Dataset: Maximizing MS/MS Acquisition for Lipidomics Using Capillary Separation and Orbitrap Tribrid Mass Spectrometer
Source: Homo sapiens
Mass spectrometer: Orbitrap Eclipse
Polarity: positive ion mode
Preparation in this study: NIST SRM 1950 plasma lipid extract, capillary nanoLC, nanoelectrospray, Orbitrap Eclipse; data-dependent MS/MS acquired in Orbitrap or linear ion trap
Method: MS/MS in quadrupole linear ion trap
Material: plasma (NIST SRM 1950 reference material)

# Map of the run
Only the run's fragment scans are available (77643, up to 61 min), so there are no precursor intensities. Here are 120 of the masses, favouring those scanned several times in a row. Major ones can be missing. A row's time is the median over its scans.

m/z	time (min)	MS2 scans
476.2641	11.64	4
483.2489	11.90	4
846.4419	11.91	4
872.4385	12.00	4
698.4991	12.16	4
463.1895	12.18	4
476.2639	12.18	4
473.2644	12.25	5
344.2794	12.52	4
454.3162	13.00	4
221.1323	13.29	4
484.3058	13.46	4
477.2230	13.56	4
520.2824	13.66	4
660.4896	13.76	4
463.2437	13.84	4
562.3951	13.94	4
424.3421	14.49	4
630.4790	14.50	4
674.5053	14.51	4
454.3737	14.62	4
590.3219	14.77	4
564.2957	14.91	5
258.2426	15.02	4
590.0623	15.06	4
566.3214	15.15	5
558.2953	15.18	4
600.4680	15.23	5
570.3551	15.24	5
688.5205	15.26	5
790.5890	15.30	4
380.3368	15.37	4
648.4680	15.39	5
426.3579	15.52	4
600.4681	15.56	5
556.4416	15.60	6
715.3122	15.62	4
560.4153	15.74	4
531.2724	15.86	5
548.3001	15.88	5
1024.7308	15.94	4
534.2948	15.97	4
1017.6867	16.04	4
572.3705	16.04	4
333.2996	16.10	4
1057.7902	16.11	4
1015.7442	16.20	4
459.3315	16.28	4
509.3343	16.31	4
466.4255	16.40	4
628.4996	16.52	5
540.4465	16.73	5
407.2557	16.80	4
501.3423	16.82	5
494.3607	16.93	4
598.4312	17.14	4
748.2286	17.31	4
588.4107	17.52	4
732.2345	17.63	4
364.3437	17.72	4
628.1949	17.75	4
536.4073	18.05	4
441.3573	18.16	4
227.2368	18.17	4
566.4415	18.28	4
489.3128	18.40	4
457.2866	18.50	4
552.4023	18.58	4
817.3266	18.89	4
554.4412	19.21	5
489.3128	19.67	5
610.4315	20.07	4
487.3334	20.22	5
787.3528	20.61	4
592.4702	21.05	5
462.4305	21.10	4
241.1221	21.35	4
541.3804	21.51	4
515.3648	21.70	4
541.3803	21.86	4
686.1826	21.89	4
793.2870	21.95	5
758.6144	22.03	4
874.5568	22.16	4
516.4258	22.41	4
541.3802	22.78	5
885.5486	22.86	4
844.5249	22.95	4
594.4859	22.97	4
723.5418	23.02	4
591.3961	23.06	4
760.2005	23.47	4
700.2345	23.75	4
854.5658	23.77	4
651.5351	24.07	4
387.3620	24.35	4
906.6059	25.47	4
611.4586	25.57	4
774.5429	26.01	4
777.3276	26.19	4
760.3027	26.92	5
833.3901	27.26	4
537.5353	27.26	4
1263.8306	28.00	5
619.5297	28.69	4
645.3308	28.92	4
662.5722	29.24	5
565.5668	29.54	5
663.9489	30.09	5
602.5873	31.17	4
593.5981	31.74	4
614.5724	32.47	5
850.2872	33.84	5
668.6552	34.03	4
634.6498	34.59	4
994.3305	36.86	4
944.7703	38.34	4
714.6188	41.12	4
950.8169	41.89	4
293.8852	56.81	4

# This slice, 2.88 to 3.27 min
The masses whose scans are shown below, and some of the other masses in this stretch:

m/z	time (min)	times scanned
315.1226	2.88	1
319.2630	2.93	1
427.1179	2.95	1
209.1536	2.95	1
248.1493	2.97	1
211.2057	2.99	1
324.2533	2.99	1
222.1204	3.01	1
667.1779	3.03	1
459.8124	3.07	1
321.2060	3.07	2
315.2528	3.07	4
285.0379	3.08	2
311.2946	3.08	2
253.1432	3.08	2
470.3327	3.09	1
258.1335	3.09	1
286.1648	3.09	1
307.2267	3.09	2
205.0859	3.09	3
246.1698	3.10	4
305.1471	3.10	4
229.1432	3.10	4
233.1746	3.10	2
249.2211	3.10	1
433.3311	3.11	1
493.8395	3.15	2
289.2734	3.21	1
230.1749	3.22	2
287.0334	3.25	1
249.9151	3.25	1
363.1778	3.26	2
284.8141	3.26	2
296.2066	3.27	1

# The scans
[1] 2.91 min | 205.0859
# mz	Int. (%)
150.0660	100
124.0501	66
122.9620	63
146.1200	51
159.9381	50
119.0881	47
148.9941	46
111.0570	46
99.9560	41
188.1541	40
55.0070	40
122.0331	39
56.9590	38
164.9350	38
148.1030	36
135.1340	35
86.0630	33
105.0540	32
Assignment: Ion formula probably C12H13O3+. This scan alone may not settle the call. Some main peaks are unassigned, so the spectrum may be mixed.

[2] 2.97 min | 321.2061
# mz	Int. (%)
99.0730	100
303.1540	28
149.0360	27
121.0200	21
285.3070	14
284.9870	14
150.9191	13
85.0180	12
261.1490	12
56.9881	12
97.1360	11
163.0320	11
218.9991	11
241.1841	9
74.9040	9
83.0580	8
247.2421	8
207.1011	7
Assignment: Ion formula probably C19H29O4+. The call may need more than this one scan. Some main peaks are unassigned, so the spectrum may be mixed.

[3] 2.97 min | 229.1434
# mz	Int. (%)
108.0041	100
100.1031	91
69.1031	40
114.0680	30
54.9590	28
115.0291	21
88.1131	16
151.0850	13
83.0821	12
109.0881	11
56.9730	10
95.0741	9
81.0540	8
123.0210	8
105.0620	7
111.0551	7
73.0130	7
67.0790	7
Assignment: Ion formula probably C12H21O4+. Another ion of the same compound would help confirm this. Some main peaks are unassigned, so the spectrum may be mixed.

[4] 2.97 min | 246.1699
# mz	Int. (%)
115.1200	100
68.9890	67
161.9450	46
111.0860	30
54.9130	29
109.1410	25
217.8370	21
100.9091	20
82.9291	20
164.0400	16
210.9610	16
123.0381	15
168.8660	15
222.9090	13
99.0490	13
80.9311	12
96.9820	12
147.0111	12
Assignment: Ion formula probably C12H24NO4+. Some main peaks are unassigned, so the spectrum may be mixed.

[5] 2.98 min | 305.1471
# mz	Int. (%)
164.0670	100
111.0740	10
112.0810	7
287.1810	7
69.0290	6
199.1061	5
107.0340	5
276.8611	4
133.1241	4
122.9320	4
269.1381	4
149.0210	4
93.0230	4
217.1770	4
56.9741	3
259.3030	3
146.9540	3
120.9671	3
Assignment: Ion formula probably C14H22N2NaO4+. Confidence 0.59.
Peaks:
  107.0340: C3H7O4+
  164.0670: C7H11NNaO2+

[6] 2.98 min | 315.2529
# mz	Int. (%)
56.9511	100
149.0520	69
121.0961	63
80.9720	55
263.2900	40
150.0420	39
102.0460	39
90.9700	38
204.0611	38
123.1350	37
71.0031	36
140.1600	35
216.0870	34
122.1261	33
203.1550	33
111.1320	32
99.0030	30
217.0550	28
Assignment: Ion formula probably C18H35O4+. Some main peaks are unassigned, so the spectrum may be mixed.

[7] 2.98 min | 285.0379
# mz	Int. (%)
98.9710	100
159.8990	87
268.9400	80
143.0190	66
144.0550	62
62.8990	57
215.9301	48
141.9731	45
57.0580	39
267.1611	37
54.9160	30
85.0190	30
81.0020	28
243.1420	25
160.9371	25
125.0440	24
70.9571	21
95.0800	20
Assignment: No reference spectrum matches. Formula: undetermined.

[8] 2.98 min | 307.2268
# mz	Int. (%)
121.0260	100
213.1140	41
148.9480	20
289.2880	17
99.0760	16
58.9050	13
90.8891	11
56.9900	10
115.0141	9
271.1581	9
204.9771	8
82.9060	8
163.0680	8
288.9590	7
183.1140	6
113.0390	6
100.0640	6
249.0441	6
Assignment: Ion formula probably C19H31O3+. This scan alone may not settle the call. Some main peaks are unassigned, so the spectrum may be mixed.

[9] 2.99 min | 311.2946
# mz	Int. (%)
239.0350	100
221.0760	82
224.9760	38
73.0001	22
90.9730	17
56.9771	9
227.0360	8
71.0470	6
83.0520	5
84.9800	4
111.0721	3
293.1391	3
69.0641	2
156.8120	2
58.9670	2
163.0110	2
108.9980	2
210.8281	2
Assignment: Ion formula probably C20H39O2+. Some main peaks are unassigned, so the spectrum may be mixed.

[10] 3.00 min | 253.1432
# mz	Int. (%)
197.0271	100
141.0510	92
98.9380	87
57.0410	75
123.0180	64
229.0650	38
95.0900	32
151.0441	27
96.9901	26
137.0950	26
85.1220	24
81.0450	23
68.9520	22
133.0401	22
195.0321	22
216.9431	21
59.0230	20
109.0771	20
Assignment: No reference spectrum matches. Formula: undetermined.

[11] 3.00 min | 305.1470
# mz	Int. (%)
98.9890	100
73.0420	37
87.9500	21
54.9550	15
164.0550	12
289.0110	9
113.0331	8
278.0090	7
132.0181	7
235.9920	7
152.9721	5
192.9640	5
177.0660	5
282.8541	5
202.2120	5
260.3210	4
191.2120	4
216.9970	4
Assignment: Ion formula probably C14H22N2NaO4+. Another ion of the same compound would help confirm this. Some main peaks are unassigned, so the spectrum may be mixed.

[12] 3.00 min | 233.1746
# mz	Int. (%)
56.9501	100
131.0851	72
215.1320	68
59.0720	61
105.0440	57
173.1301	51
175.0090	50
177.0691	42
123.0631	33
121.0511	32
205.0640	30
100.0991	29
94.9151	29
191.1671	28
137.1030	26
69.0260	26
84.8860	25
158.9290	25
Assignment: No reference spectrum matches. Formula: undetermined.

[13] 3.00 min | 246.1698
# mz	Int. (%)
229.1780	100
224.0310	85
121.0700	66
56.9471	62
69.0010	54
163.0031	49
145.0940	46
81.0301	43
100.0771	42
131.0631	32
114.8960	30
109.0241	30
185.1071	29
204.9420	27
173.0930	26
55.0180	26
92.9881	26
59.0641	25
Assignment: Ion formula probably C12H24NO4+. Some main peaks are unassigned, so the spectrum may be mixed.

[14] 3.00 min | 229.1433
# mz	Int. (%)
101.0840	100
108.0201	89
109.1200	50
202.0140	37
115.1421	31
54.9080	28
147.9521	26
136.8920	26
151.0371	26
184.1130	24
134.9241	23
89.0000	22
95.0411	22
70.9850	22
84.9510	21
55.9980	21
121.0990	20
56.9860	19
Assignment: Ion formula probably C12H21O4+. Another ion of the same compound would help confirm this. Some main peaks are unassigned, so the spectrum may be mixed.

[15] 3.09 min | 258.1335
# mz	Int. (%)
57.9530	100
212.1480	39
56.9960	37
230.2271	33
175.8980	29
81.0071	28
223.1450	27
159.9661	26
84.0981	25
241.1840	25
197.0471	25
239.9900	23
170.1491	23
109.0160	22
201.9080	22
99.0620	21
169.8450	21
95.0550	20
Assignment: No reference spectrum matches. Formula: undetermined.

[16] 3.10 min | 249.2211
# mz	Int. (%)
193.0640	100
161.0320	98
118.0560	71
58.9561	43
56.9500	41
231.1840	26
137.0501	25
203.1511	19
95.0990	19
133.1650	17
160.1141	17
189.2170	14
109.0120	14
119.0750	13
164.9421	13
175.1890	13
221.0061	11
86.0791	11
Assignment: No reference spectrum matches. Formula: undetermined.

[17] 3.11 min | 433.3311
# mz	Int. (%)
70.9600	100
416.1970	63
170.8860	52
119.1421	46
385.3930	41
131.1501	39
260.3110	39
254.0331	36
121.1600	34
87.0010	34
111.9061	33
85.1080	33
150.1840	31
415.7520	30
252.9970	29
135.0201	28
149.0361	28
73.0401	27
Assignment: Ion formula probably C27H45O4+. Some main peaks are unassigned, so the spectrum may be mixed.

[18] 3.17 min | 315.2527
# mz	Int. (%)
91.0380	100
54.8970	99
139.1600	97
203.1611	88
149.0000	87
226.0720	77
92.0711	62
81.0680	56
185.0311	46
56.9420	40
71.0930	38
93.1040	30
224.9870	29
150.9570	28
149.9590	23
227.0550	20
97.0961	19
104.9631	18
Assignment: Ion formula probably C18H35O4+. Some main peaks are unassigned, so the spectrum may be mixed.

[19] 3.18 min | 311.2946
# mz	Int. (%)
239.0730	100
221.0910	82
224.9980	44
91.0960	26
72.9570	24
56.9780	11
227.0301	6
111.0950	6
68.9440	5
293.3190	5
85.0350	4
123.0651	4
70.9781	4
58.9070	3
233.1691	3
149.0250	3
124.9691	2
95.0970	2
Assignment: Ion formula probably C20H39O2+. Some main peaks are unassigned, so the spectrum may be mixed.

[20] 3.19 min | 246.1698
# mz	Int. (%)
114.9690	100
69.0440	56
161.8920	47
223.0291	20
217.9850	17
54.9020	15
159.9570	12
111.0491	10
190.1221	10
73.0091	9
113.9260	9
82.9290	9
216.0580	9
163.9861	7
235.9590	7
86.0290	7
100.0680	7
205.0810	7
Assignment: Ion formula probably C12H24NO4+. Some main peaks are unassigned, so the spectrum may be mixed.

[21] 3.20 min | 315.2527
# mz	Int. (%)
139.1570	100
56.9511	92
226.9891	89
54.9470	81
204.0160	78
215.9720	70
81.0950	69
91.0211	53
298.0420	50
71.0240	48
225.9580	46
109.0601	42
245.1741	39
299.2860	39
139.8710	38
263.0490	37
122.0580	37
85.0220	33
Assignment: Ion formula probably C18H35O4+. This scan alone may not settle the call. Some main peaks are unassigned, so the spectrum may be mixed.

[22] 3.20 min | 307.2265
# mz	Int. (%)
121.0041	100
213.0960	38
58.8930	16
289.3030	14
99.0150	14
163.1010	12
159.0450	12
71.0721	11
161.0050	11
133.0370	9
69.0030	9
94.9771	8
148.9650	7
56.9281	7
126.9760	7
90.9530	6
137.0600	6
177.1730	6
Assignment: Ion formula probably C19H31O3+. This scan alone may not settle the call. Some main peaks are unassigned, so the spectrum may be mixed.

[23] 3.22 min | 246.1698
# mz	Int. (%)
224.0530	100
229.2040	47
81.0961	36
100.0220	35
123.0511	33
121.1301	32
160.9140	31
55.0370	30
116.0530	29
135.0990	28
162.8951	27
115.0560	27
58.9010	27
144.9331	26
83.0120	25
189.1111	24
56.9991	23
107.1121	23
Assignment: Ion formula probably C12H24NO4+. This scan alone may not settle the call. Some main peaks are unassigned, so the spectrum may be mixed.

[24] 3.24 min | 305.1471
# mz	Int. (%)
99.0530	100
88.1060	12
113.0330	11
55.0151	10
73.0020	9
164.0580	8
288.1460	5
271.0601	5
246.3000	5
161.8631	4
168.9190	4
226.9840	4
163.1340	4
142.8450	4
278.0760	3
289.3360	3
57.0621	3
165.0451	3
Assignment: Ion formula probably C14H22N2NaO4+. Another ion of the same compound would help confirm this. Confidence 0.70.
Peaks:
  55.0151: CH4NaO+
  99.0530: C2H8N2NaO+

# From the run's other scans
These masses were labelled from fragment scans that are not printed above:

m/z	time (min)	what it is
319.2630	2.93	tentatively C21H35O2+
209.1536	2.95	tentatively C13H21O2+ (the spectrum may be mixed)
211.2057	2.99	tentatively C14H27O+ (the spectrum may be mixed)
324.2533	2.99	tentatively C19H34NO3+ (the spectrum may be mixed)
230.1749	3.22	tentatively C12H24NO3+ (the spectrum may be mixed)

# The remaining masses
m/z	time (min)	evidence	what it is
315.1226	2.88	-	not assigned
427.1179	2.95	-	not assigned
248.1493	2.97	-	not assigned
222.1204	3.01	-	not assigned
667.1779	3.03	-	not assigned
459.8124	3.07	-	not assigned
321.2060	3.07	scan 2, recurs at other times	tentatively C19H29O4+ (the spectrum may be mixed) (perhaps background, or a peak's tail)
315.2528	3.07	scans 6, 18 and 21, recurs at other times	tentatively C18H35O4+ (the spectrum may be mixed) (perhaps background, or a peak's tail)
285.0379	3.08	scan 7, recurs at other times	not assigned (perhaps background, or a peak's tail)
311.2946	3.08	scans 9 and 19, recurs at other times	tentatively C20H39O2+ (the spectrum may be mixed) (perhaps background, or a peak's tail)
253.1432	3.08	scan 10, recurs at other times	not assigned (perhaps background, or a peak's tail)
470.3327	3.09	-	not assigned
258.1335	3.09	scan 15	not assigned
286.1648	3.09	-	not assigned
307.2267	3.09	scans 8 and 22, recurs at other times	tentatively C19H31O3+ (the spectrum may be mixed) (perhaps background, or a peak's tail)
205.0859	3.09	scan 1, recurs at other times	tentatively C12H13O3+ (the spectrum may be mixed) (perhaps background, or a peak's tail)
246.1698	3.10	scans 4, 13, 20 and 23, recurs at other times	tentatively C12H24NO4+ (the spectrum may be mixed) (perhaps background, or a peak's tail)
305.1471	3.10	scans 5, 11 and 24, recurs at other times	tentatively C14H22N2NaO4+ (perhaps background, or a peak's tail)
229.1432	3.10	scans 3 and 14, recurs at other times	tentatively C12H21O4+ (the spectrum may be mixed) (perhaps background, or a peak's tail)
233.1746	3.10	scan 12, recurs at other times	not assigned (perhaps background, or a peak's tail)
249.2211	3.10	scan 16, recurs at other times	not assigned (perhaps background, or a peak's tail)
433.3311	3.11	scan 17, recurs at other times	tentatively C27H45O4+ (the spectrum may be mixed) (perhaps background, or a peak's tail)
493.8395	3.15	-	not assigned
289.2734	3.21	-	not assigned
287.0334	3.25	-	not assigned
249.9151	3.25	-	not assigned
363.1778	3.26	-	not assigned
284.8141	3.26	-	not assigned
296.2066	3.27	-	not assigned